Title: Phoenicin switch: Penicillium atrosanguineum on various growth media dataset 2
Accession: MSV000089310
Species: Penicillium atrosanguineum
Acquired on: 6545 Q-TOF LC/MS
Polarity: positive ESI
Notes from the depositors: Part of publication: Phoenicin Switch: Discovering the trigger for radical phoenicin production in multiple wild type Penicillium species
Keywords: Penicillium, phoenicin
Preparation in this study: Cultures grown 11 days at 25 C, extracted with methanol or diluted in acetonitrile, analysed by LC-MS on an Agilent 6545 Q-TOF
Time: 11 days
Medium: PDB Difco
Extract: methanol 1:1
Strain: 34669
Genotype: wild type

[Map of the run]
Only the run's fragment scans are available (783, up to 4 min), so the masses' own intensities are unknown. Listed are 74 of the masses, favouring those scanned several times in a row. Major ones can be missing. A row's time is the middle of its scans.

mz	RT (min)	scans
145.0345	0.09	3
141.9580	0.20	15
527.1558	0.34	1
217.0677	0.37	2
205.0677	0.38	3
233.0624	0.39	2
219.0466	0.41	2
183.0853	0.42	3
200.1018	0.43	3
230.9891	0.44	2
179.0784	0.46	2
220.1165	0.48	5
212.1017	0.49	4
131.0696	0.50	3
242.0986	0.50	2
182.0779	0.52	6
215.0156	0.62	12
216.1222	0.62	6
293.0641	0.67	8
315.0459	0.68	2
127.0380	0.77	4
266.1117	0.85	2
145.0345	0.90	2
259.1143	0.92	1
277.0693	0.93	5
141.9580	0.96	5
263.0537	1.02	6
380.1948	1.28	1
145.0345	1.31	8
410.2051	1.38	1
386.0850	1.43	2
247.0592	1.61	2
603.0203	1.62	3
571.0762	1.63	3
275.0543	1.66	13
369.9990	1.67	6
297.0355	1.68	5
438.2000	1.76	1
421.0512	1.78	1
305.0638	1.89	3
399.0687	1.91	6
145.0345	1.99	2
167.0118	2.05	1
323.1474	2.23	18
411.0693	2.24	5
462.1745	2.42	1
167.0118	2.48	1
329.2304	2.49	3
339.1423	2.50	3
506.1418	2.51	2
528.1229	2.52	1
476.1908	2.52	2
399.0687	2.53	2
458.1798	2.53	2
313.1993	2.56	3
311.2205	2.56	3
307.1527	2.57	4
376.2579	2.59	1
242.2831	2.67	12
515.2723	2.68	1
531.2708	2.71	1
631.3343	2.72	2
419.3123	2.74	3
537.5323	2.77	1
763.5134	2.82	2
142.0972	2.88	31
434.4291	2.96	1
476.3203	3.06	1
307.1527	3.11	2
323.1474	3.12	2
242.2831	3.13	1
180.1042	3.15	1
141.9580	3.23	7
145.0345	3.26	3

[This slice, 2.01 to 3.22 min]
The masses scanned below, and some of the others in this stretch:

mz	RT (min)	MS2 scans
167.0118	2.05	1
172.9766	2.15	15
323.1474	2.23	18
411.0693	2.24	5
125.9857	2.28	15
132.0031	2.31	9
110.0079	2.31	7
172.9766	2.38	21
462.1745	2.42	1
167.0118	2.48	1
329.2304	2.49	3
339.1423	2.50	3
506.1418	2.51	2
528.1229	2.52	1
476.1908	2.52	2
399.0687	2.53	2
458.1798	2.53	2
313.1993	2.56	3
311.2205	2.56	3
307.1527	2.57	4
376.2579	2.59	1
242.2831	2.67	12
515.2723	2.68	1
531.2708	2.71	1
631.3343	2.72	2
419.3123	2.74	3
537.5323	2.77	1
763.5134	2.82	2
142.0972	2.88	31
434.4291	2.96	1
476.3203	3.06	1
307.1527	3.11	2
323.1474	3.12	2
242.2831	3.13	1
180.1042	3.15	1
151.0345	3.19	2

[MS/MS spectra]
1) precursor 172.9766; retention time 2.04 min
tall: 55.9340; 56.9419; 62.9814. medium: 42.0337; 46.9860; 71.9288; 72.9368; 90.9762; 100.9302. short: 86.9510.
Likely inorganic or metal-containing ion.

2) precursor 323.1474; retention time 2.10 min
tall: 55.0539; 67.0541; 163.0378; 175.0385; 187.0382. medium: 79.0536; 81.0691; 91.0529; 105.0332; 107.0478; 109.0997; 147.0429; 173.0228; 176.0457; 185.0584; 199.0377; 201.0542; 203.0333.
Likely metal adduct ion.

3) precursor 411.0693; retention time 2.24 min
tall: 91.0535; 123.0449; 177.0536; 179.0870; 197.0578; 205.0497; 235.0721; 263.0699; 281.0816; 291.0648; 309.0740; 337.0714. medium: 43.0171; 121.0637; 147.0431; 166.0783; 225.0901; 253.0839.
Likely formula C21H14O9 ([M+H]+, ion C21H15O9+).
Peak assignments: 43.0171 = C2H3O+ | 91.0535 = C7H7+ | 123.0449 = C7H7O2+ | 147.0431 = C9H7O2+ | 177.0536 = C10H9O3+ | 179.0870 = C14H11+ | 197.0578 = C13H9O2+ | 205.0497 = C11H9O4+ | 235.0721 = C16H11O2+ | 263.0699 = C17H11O3+ | 281.0816 = C17H13O4+ | 291.0648 = C18H11O4+ | 309.0740 = C18H13O5+ | 337.0714 = C19H13O6+ (loss of C2H2O3)

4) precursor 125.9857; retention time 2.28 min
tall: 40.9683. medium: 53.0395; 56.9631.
Likely inorganic or metal-containing ion.

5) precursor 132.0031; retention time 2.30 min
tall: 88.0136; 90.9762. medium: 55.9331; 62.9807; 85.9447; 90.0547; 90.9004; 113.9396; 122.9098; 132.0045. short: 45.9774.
Likely inorganic or metal-containing ion. A better scan would help confirm this.

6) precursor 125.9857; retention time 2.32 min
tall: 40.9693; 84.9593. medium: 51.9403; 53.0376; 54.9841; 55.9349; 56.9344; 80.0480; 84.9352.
Likely inorganic or metal-containing ion.

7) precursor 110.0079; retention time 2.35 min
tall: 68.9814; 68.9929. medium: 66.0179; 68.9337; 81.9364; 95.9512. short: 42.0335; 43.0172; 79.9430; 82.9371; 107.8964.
Tentative composition CH4NO5+. Much of the strong signal is not assigned to this ion.

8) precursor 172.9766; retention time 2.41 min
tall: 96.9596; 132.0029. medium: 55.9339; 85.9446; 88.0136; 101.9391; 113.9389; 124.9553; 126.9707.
Likely inorganic or metal-containing ion.

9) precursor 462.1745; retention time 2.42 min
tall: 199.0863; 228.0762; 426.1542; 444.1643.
Likely formula C24H23N5O5 ([M+H]+, ion C24H24N5O5+).
Peak assignments: 199.0863 = C12H11N2O+ | 228.0762 = C12H10N3O2+ | 426.1542 = C24H20N5O3+ (loss of 2 H2O) | 444.1643 = C24H22N5O4+ (loss of H2O)
Structure candidates for C24H23N5O5 [M+H]+, most likely first: 3-hydroxyfumiquinazoline a, CC1NC2N(C1=O)c1ccccc1C2(O)CC1C(=O)NC(C)(O)c2nc3ccccc3c(=O)n21 0.18 | not listed 0.82

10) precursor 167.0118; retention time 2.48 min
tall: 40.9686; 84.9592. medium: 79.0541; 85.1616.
Likely inorganic or metal-containing ion. A better scan would help confirm this.

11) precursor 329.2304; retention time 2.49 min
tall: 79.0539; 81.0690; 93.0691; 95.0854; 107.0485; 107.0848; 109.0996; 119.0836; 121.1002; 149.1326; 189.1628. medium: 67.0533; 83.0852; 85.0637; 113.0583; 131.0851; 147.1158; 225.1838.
Ion formula C18H33O5+; adduct and structure open. A better scan would help confirm this.
Peak assignments: 67.0533 = C5H7+ | 79.0539 = C6H7+ | 81.0690 = C6H9+ | 83.0852 = C6H11+ | 85.0637 = C5H9O+ | 93.0691 = C7H9+ | 95.0854 = C7H11+ | 107.0485 = C7H7O+ | 107.0848 = C8H11+ | 109.0996 = C8H13+ | 113.0583 = C6H9O2+ | 119.0836 = C9H11+ | 121.1002 = C9H13+ | 131.0851 = C10H11+ | 147.1158 = C11H15+ | 149.1326 = C11H17+ | 225.1838 = C14H25O2+

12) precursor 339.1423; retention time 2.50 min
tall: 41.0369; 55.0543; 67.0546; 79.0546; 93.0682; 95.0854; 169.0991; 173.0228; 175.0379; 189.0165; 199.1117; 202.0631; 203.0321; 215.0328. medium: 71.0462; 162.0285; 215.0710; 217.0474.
Likely formula C17H22O7 ([M+H]+, ion C17H23O7+). A better scan would help confirm this.
Peak assignments: 41.0369 = C3H5+ | 55.0543 = C4H7+ | 67.0546 = C5H7+ | 79.0546 = C6H7+ | 93.0682 = C7H9+ | 95.0854 = C7H11+ | 169.0991 = C13H13+ | 175.0379 = C10H7O3+ | 199.1117 = C14H15O+

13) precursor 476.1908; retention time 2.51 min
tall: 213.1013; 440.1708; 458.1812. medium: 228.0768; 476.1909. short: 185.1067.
Likely formula C25H25N5O5 ([M+H]+, ion C25H26N5O5+).
Peak assignments: 185.1067 = C12H13N2+ | 213.1013 = C13H13N2O+ | 228.0768 = C12H10N3O2+ | 440.1708 = C25H22N5O3+ (loss of 2 H2O) | 458.1812 = C25H24N5O4+ (loss of H2O) | 476.1909 = precursor
Structure candidates for C25H25N5O5 [M+H]+, most likely first: CC1(C)NC2N(C1=O)c1ccccc1C2(O)CC1C(=O)NC(C)(O)c2nc3ccccc3c(=O)n21 (in silico) 0.19 | not listed 0.81

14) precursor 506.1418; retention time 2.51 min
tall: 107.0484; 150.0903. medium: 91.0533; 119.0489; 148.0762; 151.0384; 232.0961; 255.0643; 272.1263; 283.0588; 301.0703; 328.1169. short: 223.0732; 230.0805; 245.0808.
Formula candidates: C27H24NO9+, score 0.19; C25H25NNaO9+, score 0.13. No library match.

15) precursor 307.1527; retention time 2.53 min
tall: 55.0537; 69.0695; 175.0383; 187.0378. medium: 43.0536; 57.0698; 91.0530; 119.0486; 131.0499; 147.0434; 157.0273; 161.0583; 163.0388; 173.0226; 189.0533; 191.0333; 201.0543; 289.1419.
Likely formula C17H22O5 ([M+H]+, ion C17H23O5+). A better scan would help confirm this.
Peak assignments: 43.0536 = C3H7+ | 55.0537 = C4H7+ | 57.0698 = C4H9+ | 69.0695 = C5H9+ | 91.0530 = C7H7+ | 119.0486 = C8H7O+ | 131.0499 = C9H7O+ | 147.0434 = C9H7O2+ | 161.0583 = C10H9O2+ | 163.0388 = C9H7O3+ | 175.0383 = C10H7O3+ | 189.0533 = C11H9O3+ | 191.0333 = C10H7O4+ | 289.1419 = C17H21O4+ (loss of H2O)
Structure candidates for C17H22O5 [M+H]+, most likely first: CCCCCCCC1CC2=CC(=O)C(C(=O)O)=C(O)C2=CO1 0.14 | not listed 0.86

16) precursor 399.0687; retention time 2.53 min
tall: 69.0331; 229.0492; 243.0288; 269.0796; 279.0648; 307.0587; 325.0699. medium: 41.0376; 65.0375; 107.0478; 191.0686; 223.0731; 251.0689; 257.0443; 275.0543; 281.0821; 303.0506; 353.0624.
Likely formula C20H14O9 ([M+H]+, ion C20H15O9+).
Peak assignments: 41.0376 = C3H5+ | 65.0375 = C5H5+ | 69.0331 = C4H5O+ | 107.0478 = C7H7O+ | 223.0731 = C15H11O2+ | 229.0492 = C13H9O4+ | 243.0288 = C13H7O5+ | 251.0689 = C16H11O3+ | 257.0443 = C14H9O5+ | 269.0796 = C16H13O4+ | 275.0543 = C14H11O6+ | 279.0648 = C17H11O4+ | 281.0821 = C17H13O4+ | 303.0506 = C15H11O7+ (loss of C5H4O2) | 307.0587 = C18H11O5+ (loss of C2H4O4) | 325.0699 = C18H13O6+ (loss of C2H2O3) | 353.0624 = C19H13O7+ (loss of CH2O2)

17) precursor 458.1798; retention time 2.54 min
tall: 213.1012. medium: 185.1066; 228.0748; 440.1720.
Comes out with scan 13, and the two masses fit one molecule, C25H25N5O5, as [M+H]+ there and [M+H-H2O]+ here. So this ion is probably C25H24N5O4+.
Peak assignments: 185.1066 = C12H13N2+ | 213.1012 = C13H13N2O+ | 228.0748 = C12H10N3O2+ | 440.1720 = C25H22N5O3+ (loss of H2O)
Structure candidates for C25H23N5O4 [M+H]+, most likely first: CC1(C)NC2N(C1=O)c1ccccc1C21CC2C(=O)NC(C)(O1)c1nc3ccccc3c(=O)n12 0.08 | C=C1NC(=O)C(CC2(O)c3ccccc3N3C(=O)C(C)(C)NC32)n2c1nc1ccccc1c2=O (in silico) 0.03 | CC1NC(=O)C2(CC3(O2)c2ccccc2N2C(=O)C(C)(C)NC23)n2c1nc1ccccc1c2=O 0.03 | not listed 0.86

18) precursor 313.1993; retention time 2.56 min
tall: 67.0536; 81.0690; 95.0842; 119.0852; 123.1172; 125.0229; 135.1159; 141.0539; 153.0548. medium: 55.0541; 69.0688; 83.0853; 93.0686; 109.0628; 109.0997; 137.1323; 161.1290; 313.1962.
Likely formula C17H28O5 ([M+H]+, ion C17H29O5+).
Peak assignments: 55.0541 = C4H7+ | 67.0536 = C5H7+ | 69.0688 = C5H9+ | 81.0690 = C6H9+ | 83.0853 = C6H11+ | 93.0686 = C7H9+ | 95.0842 = C7H11+ | 109.0628 = C7H9O+ | 109.0997 = C8H13+ | 119.0852 = C9H11+ | 123.1172 = C9H15+ | 125.0229 = C6H5O3+ | 135.1159 = C10H15+ | 137.1323 = C10H17+ | 141.0539 = C7H9O3+ | 153.0548 = C8H9O3+

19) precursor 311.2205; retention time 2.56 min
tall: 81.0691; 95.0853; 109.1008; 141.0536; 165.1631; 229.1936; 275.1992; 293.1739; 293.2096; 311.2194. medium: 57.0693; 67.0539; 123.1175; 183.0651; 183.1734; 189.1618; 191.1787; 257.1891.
Ion formula C18H31O4+; adduct and structure open.
Peak assignments: 57.0693 = C4H9+ | 67.0539 = C5H7+ | 81.0691 = C6H9+ | 95.0853 = C7H11+ | 109.1008 = C8H13+ | 123.1175 = C9H15+ | 141.0536 = C7H9O3+ | 165.1631 = C12H21+ | 183.0651 = C9H11O4+ | 183.1734 = C12H23O+ | 189.1618 = C14H21+ | 191.1787 = C14H23+ | 229.1936 = C17H25+ | 257.1891 = C18H25O+ (loss of 3 H2O) | 275.1992 = C18H27O2+ (loss of 2 H2O) | 293.2096 = C18H29O3+ (loss of H2O) | 311.2194 = precursor
Structure candidates, most likely first: CCCCCC1CCCCCC(O)CC(O)C(O)C=CC(=O)O1 as [M+H-H2O]+ 0.07 | CCCCCC1CCCCCC(O)CC(=O)CC=CC(=O)O1 as [M+H]+ (in silico) 0.05 | not listed 0.88

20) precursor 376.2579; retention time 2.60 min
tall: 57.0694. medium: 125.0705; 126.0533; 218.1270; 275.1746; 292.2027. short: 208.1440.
Likely CC(C)(C)C(=O)Nc1cc(NC(=O)C(C)(C)C)cc(NC(=O)C(C)(C)C)c1 (C21H33N3O3, [M+H]+). Likely class: Benzene and substituted derivatives.
Peak assignments: 57.0694 = C4H9+ (*C(C)(C)C) | 125.0705 = C6H9N2O+ | 126.0533 = C6H8NO2+ | 208.1440 = C11H18N3O+ | 218.1270 = C12H16N3O+ | 275.1746 = C16H23N2O2+ (*c1cc(NC(=O)C(C)(C)C)cc(NC(=O)C(C)(C)C)c1)
Structure candidates for C21H33N3O3 [M+H]+, most likely first: CC(C)(C)C(=O)Nc1cc(NC(=O)C(C)(C)C)cc(NC(=O)C(C)(C)C)c1 0.72 | not listed 0.28

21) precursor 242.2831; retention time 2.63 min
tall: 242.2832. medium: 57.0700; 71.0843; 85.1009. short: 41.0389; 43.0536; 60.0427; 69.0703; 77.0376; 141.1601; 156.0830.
Ion formula C16H36N+; adduct and structure open.
Peak assignments: 41.0389 = C3H5+ | 43.0536 = C3H7+ | 57.0700 = C4H9+ | 69.0703 = C5H9+ | 71.0843 = C5H11+ | 85.1009 = C6H13+ | 242.2832 = precursor

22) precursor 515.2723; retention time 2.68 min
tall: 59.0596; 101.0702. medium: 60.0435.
Formula: undetermined. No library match.

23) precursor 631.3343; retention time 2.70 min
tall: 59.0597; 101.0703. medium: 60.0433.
Formula: undetermined. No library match.

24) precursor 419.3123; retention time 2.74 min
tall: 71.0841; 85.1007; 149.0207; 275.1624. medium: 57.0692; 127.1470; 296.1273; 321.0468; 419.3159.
Likely Diisononyl phthalate, CC(C)CCCCCCOC(=O)c1ccccc1C(=O)OCCCCCCC(C)C or a close isomer (C26H42O4, [M+H]+). Likely class: Benzene and substituted derivatives.
Peak assignments: 57.0692 = C4H9+ | 71.0841 = C5H11+ | 85.1007 = C6H13+ | 127.1470 = C9H19+ | 275.1624 = C17H23O3+ | 419.3159 = precursor

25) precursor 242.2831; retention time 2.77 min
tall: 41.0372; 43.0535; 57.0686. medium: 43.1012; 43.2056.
Ion formula C16H36N+; adduct and structure open.
Peak assignments: 41.0372 = C3H5+ | 43.0535 = C3H7+ | 57.0686 = C4H9+

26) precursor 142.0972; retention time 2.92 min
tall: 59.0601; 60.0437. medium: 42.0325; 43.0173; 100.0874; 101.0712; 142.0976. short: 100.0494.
Likely formula C6H11N3O ([M+H]+, ion C6H12N3O+).
Peak assignments: 42.0325 = C2H4N+ | 43.0173 = C2H3O+ (loss of C4H9N3) | 59.0601 = C2H7N2+ (loss of C4H5NO) | 60.0437 = C2H6NO+ (loss of C4H6N2) | 100.0494 = C3H6N3O+ (loss of C3H6) | 100.0874 = C4H10N3+ (loss of C2H2O) | 101.0712 = C4H9N2O+ (loss of C2H3N) | 142.0976 = precursor

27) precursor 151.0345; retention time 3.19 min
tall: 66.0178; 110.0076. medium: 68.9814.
Formula candidates: C3H7N2O5+, score 0.12. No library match.

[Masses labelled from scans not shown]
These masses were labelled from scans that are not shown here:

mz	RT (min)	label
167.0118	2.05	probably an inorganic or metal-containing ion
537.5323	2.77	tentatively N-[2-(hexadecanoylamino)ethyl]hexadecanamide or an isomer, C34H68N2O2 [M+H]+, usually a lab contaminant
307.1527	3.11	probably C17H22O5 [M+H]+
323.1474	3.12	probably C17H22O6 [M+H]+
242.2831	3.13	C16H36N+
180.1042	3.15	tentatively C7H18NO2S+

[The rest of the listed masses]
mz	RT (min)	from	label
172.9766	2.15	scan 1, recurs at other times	probably an inorganic or metal-containing ion (perhaps background, or a peak's tail)
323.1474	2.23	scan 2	probably a metal adduct ion
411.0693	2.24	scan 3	probably C21H14O9 [M+H]+
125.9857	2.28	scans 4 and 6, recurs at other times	probably an inorganic or metal-containing ion (perhaps background, or a peak's tail)
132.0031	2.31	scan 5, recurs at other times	probably an inorganic or metal-containing ion (perhaps background, or a peak's tail)
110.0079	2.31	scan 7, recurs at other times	tentatively CH4NO5+ (the spectrum may be mixed) (perhaps background, or a peak's tail)
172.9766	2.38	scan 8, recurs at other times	probably an inorganic or metal-containing ion (perhaps background, or a peak's tail)
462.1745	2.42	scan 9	probably C24H23N5O5 [M+H]+
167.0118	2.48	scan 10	probably an inorganic or metal-containing ion
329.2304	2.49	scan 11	probably C18H33O5+
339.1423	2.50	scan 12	probably C17H22O7 [M+H]+
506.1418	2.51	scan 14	unknown
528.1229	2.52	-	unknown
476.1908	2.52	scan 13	probably C25H25N5O5 [M+H]+
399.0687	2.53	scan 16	probably C20H14O9 [M+H]+
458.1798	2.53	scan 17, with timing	probably [M+H-H2O]+ of the molecule that gives 476.1908 (C25H25N5O5)
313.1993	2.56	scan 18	probably C17H28O5 [M+H]+
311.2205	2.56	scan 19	C18H31O4+
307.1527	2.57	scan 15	probably C17H22O5 [M+H]+
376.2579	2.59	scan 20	likely CC(C)(C)C(=O)Nc1cc(NC(=O)C(C)(C)C)cc(NC(=O)C(C)(C)C)c1, C21H33N3O3 [M+H]+, usually a lab contaminant
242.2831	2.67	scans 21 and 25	C16H36N+
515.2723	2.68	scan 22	unknown
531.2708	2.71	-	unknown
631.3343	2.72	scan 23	unknown
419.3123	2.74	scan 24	likely Diisononyl phthalate or an isomer, C26H42O4 [M+H]+, usually a lab contaminant
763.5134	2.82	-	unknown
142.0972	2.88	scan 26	probably C6H11N3O [M+H]+
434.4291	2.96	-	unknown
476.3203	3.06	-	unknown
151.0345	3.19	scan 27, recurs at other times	unknown (perhaps background, or a peak's tail)

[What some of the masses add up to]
- At 2.52 min, 2 masses probably come from one molecule, C25H25N5O5: 476.1908 [M+H]+ and 458.1798 [M+H-H2O]+.